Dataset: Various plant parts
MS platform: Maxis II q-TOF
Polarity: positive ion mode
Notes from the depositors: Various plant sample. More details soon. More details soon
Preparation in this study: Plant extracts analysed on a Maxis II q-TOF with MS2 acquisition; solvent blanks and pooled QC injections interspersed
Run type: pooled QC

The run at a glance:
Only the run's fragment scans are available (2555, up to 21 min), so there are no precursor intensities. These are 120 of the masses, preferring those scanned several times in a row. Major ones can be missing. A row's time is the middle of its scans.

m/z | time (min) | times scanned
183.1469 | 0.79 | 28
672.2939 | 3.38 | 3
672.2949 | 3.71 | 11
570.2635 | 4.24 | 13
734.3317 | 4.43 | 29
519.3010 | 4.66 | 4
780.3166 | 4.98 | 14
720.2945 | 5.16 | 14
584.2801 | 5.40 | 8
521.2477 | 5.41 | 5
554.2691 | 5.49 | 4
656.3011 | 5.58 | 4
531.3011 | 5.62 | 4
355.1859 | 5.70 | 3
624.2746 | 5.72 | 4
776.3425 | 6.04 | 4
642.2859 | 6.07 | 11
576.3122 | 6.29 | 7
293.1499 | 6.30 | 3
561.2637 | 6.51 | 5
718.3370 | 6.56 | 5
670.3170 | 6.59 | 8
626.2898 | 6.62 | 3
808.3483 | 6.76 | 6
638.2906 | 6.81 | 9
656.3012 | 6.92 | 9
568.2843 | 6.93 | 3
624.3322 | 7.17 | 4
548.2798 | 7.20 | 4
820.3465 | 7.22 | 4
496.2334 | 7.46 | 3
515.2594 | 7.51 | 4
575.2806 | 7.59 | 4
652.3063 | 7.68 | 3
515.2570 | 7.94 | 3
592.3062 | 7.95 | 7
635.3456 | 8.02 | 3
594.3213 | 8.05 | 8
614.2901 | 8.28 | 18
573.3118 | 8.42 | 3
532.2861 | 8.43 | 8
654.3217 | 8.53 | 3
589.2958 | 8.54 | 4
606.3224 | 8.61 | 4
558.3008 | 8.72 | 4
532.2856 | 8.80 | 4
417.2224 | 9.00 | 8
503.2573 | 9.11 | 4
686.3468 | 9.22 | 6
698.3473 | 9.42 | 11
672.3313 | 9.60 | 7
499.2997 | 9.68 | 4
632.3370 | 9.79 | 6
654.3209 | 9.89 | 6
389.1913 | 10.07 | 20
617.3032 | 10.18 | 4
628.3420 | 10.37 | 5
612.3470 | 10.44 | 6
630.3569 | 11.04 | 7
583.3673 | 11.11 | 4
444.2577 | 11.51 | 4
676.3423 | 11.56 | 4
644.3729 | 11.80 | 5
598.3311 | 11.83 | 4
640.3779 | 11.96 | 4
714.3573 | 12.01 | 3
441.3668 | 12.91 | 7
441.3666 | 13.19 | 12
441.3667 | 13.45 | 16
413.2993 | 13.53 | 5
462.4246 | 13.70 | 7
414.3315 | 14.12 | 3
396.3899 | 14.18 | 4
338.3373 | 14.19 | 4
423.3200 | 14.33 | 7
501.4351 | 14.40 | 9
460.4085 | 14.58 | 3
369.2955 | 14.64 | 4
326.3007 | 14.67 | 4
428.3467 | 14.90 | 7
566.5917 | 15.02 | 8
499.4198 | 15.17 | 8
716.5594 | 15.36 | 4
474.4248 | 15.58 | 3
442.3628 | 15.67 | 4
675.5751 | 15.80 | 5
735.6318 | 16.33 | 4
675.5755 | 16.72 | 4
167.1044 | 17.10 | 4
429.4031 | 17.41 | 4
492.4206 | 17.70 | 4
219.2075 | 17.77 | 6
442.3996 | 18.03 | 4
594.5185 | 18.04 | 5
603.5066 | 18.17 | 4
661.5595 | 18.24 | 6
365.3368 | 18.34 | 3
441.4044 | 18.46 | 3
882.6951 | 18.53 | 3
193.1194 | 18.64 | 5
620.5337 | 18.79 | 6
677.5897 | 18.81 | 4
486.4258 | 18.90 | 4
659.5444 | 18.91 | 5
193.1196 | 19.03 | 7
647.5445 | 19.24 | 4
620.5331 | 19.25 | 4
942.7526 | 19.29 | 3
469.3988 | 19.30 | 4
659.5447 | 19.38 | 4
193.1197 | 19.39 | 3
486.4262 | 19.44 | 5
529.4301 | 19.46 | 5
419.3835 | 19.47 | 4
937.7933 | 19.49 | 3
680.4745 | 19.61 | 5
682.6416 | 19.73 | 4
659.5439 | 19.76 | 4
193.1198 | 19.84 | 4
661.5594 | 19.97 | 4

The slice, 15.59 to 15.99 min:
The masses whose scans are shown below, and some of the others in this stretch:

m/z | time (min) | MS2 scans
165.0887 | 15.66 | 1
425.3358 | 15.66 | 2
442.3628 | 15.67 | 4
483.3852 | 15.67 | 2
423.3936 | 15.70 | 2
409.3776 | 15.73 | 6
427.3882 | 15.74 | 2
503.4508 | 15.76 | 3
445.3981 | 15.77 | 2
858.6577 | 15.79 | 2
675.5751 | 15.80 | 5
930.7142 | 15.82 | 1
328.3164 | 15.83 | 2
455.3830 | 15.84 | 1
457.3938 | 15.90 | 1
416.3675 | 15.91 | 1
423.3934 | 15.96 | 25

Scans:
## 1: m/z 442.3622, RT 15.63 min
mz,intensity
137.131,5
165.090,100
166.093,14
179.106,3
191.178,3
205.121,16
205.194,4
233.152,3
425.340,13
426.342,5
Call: [M+NH4]+ of C29H44O2; best candidate, uncertain: alpha-Tocotrienol, CC(C)=CCCC(C)=CCCC(C)=CCCC1(C)CCc2c(C)c(O)c(C)c(C)c2O1. Class: Prenol lipids. A better scan would help confirm this.
Possible structures for C29H44O2 [M+NH4]+ (probability):
  alpha-Tocotrienol, CC(C)=CCCC(C)=CCCC(C)=CCCC1(C)CCc2c(C)c(O)c(C)c(C)c2O1 (56%)
  COc1cc2c(c(C)c1C)OC(C)(CCC=C(C)CCC=C(C)CCC=C(C)C)CC2 (3%)
  not listed (41%)
Peak assignments:
  137.131 C10H17+
  165.090 C10H13O2+
  205.121 C13H17O2+
  425.340 C29H45O2+ loss of NH3

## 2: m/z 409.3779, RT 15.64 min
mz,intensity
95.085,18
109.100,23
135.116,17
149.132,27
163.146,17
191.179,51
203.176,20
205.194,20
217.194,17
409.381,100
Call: The ion is C30H49+. A better scan would help confirm this.
Peak assignments:
  95.085 C7H11+
  109.100 C8H13+
  135.116 C10H15+
  149.132 C11H17+
  163.146 C12H19+
  191.179 C14H23+
  205.194 C15H25+
  217.194 C16H25+
  409.381 C30H49+ precursor

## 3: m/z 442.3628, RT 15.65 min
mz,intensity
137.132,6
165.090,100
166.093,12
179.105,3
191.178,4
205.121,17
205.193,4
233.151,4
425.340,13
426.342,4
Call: [M+NH4]+ of C29H44O2; a weak lead is alpha-Tocotrienol, CC(C)=CCCC(C)=CCCC(C)=CCCC1(C)CCc2c(C)c(O)c(C)c(C)c2O1 or something close to it. Class: Prenol lipids.
Possible structures for C29H44O2 [M+NH4]+ (probability):
  alpha-Tocotrienol, CC(C)=CCCC(C)=CCCC(C)=CCCC1(C)CCc2c(C)c(O)c(C)c(C)c2O1 (37%)
  COc1cc2c(c(C)c1C)OC(C)(CCC=C(C)CCC=C(C)CCC=C(C)C)CC2 (3%)
  not listed (60%)
Peak assignments:
  137.132 C10H17+
  165.090 C10H13O2+
  191.178 C14H23+
  205.121 C13H17O2+
  205.193 C15H25+
  233.151 C15H21O2+
  425.340 C29H45O2+ loss of NH3

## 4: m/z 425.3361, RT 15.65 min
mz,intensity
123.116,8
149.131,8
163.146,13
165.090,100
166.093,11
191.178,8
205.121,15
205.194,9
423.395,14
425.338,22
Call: Elutes with scan 1, and the two masses fit one molecule, C29H44O2, as [M+NH4]+ there and [M+H]+ here. The ion is then C29H45O2+.
Possible structures for C29H44O2 [M+H]+ (probability):
  alpha-Tocotrienol, CC(C)=CCCC(C)=CCCC(C)=CCCC1(C)CCc2c(C)c(O)c(C)c(C)c2O1 (38%)
  C=C(CCC=C(C)CCC=C(C)CCC=C(C)C)CCc1c(C)c(O)c(C)c(C)c1O (7%)
  COc1cc2c(c(C)c1C)OC(C)(CCC=C(C)CCC=C(C)CCC=C(C)C)CC2 (3%)
  not listed (52%)
Peak assignments:
  123.116 C9H15+
  149.131 C11H17+
  163.146 C12H19+
  165.090 C10H13O2+
  191.178 C14H23+
  205.121 C13H17O2+
  205.194 C15H25+
  425.338 C29H45O2+ precursor

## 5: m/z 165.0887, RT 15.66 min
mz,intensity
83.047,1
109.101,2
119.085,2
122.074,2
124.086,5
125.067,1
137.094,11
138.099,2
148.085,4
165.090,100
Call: Losses from the precursor: CO to 137.094. No formula scored well. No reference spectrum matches.

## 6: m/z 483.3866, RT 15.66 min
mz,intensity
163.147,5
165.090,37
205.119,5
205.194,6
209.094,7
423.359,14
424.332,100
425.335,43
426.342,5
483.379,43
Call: Tentative composition C32H51O3+. A better scan would help confirm this.
Possible structures for C32H50O3 [M+H]+ (probability):
  CC(C)(C)C(Cc1ccc(O)cc1)(OC(Cc1ccc(O)cc1)(C(C)(C)C)C(C)(C)C)C(C)(C)C (7%)
  C=CC(=O)OCCCCCCOc1ccc(C2CCC(C3CCC(CCCCC)CC3)CC2)cc1 (3%)
  CC(=O)OC1CCC2(C)C3=C(CCC2C1(C)C)C1(C)CCC(C(C)CCC=C(C)C)C1(C)CC3=O (3%)
  not listed (87%)
Peak assignments:
  163.147 C12H19+
  165.090 C10H13O2+
  205.194 C15H25+
  209.094 C15H13O+
  423.359 C30H47O+ loss of C2H4O2
  483.379 C32H51O3+ precursor

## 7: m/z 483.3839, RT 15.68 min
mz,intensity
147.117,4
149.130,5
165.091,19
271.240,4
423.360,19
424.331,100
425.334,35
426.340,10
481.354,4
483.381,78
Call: Tentative composition C32H51O3+. A better scan would help confirm this.
Possible structures for C32H50O3 [M+H]+ (probability):
  CC(C)(C)C(Cc1ccc(O)cc1)(OC(Cc1ccc(O)cc1)(C(C)(C)C)C(C)(C)C)C(C)(C)C (7%)
  C=CC(=O)OCCCCCCOc1ccc(C2CCC(C3CCC(CCCCC)CC3)CC2)cc1 (3%)
  CC(=O)OC1CCC2(C)C3=C(CCC2C1(C)C)C1(C)CCC(C(C)CCC=C(C)C)C1(C)CC3=O (3%)
  CC(=O)OC1CCC2C(=CC(=O)C3C2(C)CCC2(C)C(C(C)CCC=C(C)C)CCC32C)C1(C)C (3%)
  not listed (84%)
Peak assignments:
  165.091 C10H13O2+
  423.360 C30H47O+ loss of C2H4O2
  483.381 C32H51O3+ precursor

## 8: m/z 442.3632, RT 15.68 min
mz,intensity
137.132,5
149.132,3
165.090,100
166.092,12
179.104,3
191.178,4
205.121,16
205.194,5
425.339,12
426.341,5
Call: [M+NH4]+ of C29H44O2; a weak lead is alpha-Tocotrienol, CC(C)=CCCC(C)=CCCC(C)=CCCC1(C)CCc2c(C)c(O)c(C)c(C)c2O1 or something close to it. Class: Prenol lipids.
Possible structures for C29H44O2 [M+NH4]+ (probability):
  alpha-Tocotrienol, CC(C)=CCCC(C)=CCCC(C)=CCCC1(C)CCc2c(C)c(O)c(C)c(C)c2O1 (37%)
  COc1cc2c(c(C)c1C)OC(C)(CCC=C(C)CCC=C(C)CCC=C(C)C)CC2 (3%)
  not listed (60%)
Peak assignments:
  137.132 C10H17+
  165.090 C10H13O2+
  191.178 C14H23+
  205.121 C13H17O2+
  205.194 C15H25+
  425.339 C29H45O2+ loss of NH3

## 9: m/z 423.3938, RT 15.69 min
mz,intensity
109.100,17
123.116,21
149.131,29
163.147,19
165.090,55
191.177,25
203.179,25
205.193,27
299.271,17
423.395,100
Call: Tentative composition C31H51+. A better scan would help confirm this.
Peak assignments:
  109.100 C8H13+
  123.116 C9H15+
  149.131 C11H17+
  163.147 C12H19+
  191.177 C14H23+
  203.179 C15H23+
  205.193 C15H25+
  299.271 C22H35+
  423.395 C31H51+ precursor

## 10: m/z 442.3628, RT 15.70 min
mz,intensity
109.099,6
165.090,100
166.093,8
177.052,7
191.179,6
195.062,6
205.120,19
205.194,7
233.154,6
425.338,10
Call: [M+NH4]+ of C29H44O2; a weak lead is alpha-Tocotrienol, CC(C)=CCCC(C)=CCCC(C)=CCCC1(C)CCc2c(C)c(O)c(C)c(C)c2O1 or something close to it. Class: Prenol lipids.
Possible structures for C29H44O2 [M+NH4]+ (probability):
  alpha-Tocotrienol, CC(C)=CCCC(C)=CCCC(C)=CCCC1(C)CCc2c(C)c(O)c(C)c(C)c2O1 (37%)
  COc1cc2c(c(C)c1C)OC(C)(CCC=C(C)CCC=C(C)CCC=C(C)C)CC2 (3%)
  not listed (60%)
Peak assignments:
  165.090 C10H13O2+
  191.179 C14H23+
  205.120 C13H17O2+
  205.194 C15H25+
  233.154 C15H21O2+
  425.338 C29H45O2+ loss of NH3

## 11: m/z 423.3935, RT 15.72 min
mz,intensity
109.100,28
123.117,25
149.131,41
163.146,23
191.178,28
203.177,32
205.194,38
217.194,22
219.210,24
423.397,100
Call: Tentative composition C31H51+. A better scan would help confirm this.
Peak assignments:
  109.100 C8H13+
  123.117 C9H15+
  149.131 C11H17+
  163.146 C12H19+
  191.178 C14H23+
  203.177 C15H23+
  205.194 C15H25+
  217.194 C16H25+
  219.210 C16H27+
  423.397 C31H51+ precursor

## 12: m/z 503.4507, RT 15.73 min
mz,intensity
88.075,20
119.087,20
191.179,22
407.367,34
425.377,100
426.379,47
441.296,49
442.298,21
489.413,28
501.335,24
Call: Tentative composition C32H59N2O2+.
Peak assignments:
  88.075 C4H10NO+
  119.087 C9H11+
  191.179 C14H23+
  425.377 C30H49O+

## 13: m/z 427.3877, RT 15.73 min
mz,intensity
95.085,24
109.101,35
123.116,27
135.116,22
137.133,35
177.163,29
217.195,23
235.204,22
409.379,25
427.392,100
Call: Likely formula C30H50O ([M+H]+, ion C30H51O+). A better scan would help confirm this.
Peak assignments:
  95.085 C7H11+
  109.101 C8H13+
  123.116 C9H15+
  135.116 C10H15+
  137.133 C10H17+
  177.163 C13H21+
  217.195 C16H25+
  235.204 C16H27O+
  409.379 C30H49+ loss of H2O
  427.392 C30H51O+ precursor

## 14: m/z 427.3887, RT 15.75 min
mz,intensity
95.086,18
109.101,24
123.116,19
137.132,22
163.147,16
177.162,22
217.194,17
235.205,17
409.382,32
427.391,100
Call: Likely formula C30H50O ([M+H]+, ion C30H51O+). Class: Prenol lipids.
Peak assignments:
  95.086 C7H11+
  109.101 C8H13+
  123.116 C9H15+
  137.132 C10H17+
  163.147 C12H19+
  177.162 C13H21+
  217.194 C16H25+
  235.205 C16H27O+
  409.382 C30H49+ loss of H2O
  427.391 C30H51O+ precursor

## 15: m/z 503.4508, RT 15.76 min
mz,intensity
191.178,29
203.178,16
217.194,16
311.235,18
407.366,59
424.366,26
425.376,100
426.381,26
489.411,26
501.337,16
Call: Ranked ion formulas (unconfirmed): C33H59O3+, score 0.13. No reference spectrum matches.

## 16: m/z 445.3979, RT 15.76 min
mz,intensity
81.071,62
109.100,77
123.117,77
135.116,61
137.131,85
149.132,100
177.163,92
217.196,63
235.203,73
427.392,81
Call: Fragments with one fitting formula: 81.071 C6H9+. Ranked ion formulas (unconfirmed): C25H53N2O4+, score 0.41. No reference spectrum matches.

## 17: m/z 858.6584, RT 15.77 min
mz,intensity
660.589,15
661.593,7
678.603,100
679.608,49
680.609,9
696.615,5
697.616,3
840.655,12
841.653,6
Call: Likely the lipid HexCer 42:2;O5 (C48H91NO11, [M+H]+).
Peak assignments:
  660.589 C42H78NO4+
  678.603 C42H80NO5+
  696.615 C42H82NO6+
  840.655 C48H90NO10+ loss of H2O

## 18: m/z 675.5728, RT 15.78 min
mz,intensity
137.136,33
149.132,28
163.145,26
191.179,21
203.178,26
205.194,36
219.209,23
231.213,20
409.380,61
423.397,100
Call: No formula scored well. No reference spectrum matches.

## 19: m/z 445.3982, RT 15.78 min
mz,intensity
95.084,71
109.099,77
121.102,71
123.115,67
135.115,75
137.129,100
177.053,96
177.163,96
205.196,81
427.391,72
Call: The ion is C30H53O2+. Class: Prenol lipids.
Peak assignments:
  95.084 C7H11+
  109.099 C8H13+
  121.102 C9H13+
  123.115 C9H15+
  135.115 C10H15+
  177.163 C13H21+
  205.196 C15H25+
  427.391 C30H51O+ loss of H2O

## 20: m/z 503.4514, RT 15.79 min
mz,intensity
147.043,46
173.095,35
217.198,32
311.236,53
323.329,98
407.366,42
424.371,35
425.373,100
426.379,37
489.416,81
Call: No formula scored well. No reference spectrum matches.

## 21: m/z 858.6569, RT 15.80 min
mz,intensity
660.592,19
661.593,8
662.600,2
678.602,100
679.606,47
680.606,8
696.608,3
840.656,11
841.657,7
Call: Likely the lipid HexCer 42:2;O5 (C48H91NO11, [M+H]+).
Peak assignments:
  660.592 C42H78NO4+
  678.602 C42H80NO5+
  840.656 C48H90NO10+ loss of H2O

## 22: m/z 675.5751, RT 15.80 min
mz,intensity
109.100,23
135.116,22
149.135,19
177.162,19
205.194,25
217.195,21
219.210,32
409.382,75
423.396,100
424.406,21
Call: No formula scored well. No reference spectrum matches.

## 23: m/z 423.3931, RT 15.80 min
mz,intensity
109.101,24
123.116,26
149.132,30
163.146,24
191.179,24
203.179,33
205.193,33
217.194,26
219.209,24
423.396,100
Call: Tentative composition C31H51+. A better scan would help confirm this.
Peak assignments:
  109.101 C8H13+
  123.116 C9H15+
  149.132 C11H17+
  163.146 C12H19+
  191.179 C14H23+
  203.179 C15H23+
  205.193 C15H25+
  217.194 C16H25+
  219.209 C16H27+
  423.396 C31H51+ precursor

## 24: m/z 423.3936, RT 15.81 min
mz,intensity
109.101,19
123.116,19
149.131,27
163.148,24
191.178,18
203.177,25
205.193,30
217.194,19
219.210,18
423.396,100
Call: Tentative composition C31H51+. A better scan would help confirm this.
Peak assignments:
  109.101 C8H13+
  123.116 C9H15+
  149.131 C11H17+
  163.148 C12H19+
  191.178 C14H23+
  203.177 C15H23+
  205.193 C15H25+
  217.194 C16H25+
  219.210 C16H27+
  423.396 C31H51+ precursor

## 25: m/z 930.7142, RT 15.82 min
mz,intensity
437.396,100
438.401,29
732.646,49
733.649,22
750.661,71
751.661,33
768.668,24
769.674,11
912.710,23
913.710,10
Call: Losses from the precursor: H2O to 912.710, C6H10O5 to 768.668. No formula scored well. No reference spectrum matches.

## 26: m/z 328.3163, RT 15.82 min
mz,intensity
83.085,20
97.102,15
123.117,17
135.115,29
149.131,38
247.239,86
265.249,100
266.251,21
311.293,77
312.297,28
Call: Fragments with one fitting formula: 97.102 C7H13+, 83.085 C6H11+. No formula scored well. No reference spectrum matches.

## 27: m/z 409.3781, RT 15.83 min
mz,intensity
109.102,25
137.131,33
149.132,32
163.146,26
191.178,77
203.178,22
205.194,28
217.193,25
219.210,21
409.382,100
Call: Tentative composition C30H49+. A better scan would help confirm this.
Peak assignments:
  109.102 C8H13+
  137.131 C10H17+
  149.132 C11H17+
  163.146 C12H19+
  191.178 C14H23+
  203.178 C15H23+
  205.194 C15H25+
  217.193 C16H25+
  219.210 C16H27+
  409.382 C30H49+ precursor

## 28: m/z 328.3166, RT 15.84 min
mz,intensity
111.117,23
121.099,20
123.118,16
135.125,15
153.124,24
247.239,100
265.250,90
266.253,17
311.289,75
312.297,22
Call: Losses from the precursor: NH3 to 311.289. Fragments with one fitting formula: 123.118 C9H15+, 111.117 C8H15+. No formula scored well. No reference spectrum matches.

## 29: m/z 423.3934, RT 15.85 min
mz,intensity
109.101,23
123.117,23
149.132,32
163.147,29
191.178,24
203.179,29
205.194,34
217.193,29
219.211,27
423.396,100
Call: Tentative composition C31H51+. A better scan would help confirm this.
Peak assignments:
  109.101 C8H13+
  123.117 C9H15+
  149.132 C11H17+
  163.147 C12H19+
  191.178 C14H23+
  203.179 C15H23+
  205.194 C15H25+
  217.193 C16H25+
  219.211 C16H27+
  423.396 C31H51+ precursor

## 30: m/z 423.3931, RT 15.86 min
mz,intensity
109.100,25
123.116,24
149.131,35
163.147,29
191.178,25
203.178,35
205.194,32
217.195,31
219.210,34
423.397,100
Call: Tentative composition C31H51+. A better scan would help confirm this.
Peak assignments:
  109.100 C8H13+
  123.116 C9H15+
  149.131 C11H17+
  163.147 C12H19+
  191.178 C14H23+
  203.178 C15H23+
  205.194 C15H25+
  217.195 C16H25+
  219.210 C16H27+
  423.397 C31H51+ precursor

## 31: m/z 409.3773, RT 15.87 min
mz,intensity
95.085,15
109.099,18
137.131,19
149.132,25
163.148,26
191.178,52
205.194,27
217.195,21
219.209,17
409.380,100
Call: Tentative composition C30H49+. A better scan would help confirm this.
Peak assignments:
  95.085 C7H11+
  109.099 C8H13+
  137.131 C10H17+
  149.132 C11H17+
  163.148 C12H19+
  191.178 C14H23+
  205.194 C15H25+
  217.195 C16H25+
  219.209 C16H27+
  409.380 C30H49+ precursor

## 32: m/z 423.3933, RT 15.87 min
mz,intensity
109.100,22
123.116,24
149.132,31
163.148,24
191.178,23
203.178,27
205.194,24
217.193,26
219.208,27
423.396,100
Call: Tentative composition C31H51+.
Peak assignments:
  109.100 C8H13+
  123.116 C9H15+
  149.132 C11H17+
  163.148 C12H19+
  191.178 C14H23+
  203.178 C15H23+
  205.194 C15H25+
  217.193 C16H25+
  219.208 C16H27+
  423.396 C31H51+ precursor

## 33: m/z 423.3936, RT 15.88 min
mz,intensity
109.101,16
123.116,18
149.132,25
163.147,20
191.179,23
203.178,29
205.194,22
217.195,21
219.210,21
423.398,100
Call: Tentative composition C31H51+. A better scan would help confirm this.
Peak assignments:
  109.101 C8H13+
  123.116 C9H15+
  149.132 C11H17+
  163.147 C12H19+
  191.179 C14H23+
  203.178 C15H23+
  205.194 C15H25+
  217.195 C16H25+
  219.210 C16H27+
  423.398 C31H51+ precursor

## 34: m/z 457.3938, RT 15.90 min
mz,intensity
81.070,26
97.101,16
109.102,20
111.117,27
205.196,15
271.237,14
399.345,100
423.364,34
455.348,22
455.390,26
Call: Tentative composition C26H53N2O4+. This ion alone may not settle the call.
Peak assignments:
  81.070 C6H9+
  97.101 C7H13+
  109.102 C8H13+
  111.117 C8H15+
  205.196 C15H25+
  271.237 C15H31N2O2+
  399.345 C24H47O4+ loss of C2H6N2

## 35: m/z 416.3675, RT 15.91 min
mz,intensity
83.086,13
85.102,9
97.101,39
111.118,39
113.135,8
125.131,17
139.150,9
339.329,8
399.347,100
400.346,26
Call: The ion is C24H50NO4+.
Peak assignments:
  83.086 C6H11+
  85.102 C6H13+
  97.101 C7H13+
  111.118 C8H15+
  125.131 C9H17+
  139.150 C10H19+
  399.347 C24H47O4+ loss of NH3
  400.346 C23H46NO4+ loss of CH4

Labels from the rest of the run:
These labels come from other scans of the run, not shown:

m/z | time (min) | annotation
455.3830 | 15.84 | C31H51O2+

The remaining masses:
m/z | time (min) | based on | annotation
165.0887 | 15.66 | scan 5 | unassigned
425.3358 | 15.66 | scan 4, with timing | probably [M+H]+ of the molecule that gives 442.3628 (tentatively alpha-Tocotrienol)
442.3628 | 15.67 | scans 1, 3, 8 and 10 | tentatively alpha-Tocotrienol, C29H44O2 [M+NH4]+
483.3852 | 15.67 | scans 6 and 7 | tentatively C32H51O3+
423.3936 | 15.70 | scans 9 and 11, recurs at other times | tentatively C31H51+ (perhaps background, or a peak's tail)
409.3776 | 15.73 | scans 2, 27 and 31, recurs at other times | probably C30H49+ (perhaps background, or a peak's tail)
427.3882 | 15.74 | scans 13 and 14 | probably C30H50O [M+H]+
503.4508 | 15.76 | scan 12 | tentatively C32H59N2O2+
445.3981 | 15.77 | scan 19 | C30H53O2+
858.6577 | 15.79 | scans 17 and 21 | likely HexCer 42:2;O5, C48H91NO11 [M+H]+
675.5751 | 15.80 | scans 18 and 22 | unassigned
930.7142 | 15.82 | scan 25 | unassigned
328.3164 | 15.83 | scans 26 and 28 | unassigned
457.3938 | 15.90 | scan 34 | tentatively C26H53N2O4+
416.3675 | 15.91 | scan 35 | C24H50NO4+
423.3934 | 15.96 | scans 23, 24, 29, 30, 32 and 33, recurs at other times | tentatively C31H51+ (perhaps background, or a peak's tail)

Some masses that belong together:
- At 15.67 min, 2 masses probably come from one molecule, tentatively alpha-Tocotrienol (C29H44O2): 442.3628 [M+NH4]+ and 425.3358 [M+H]+.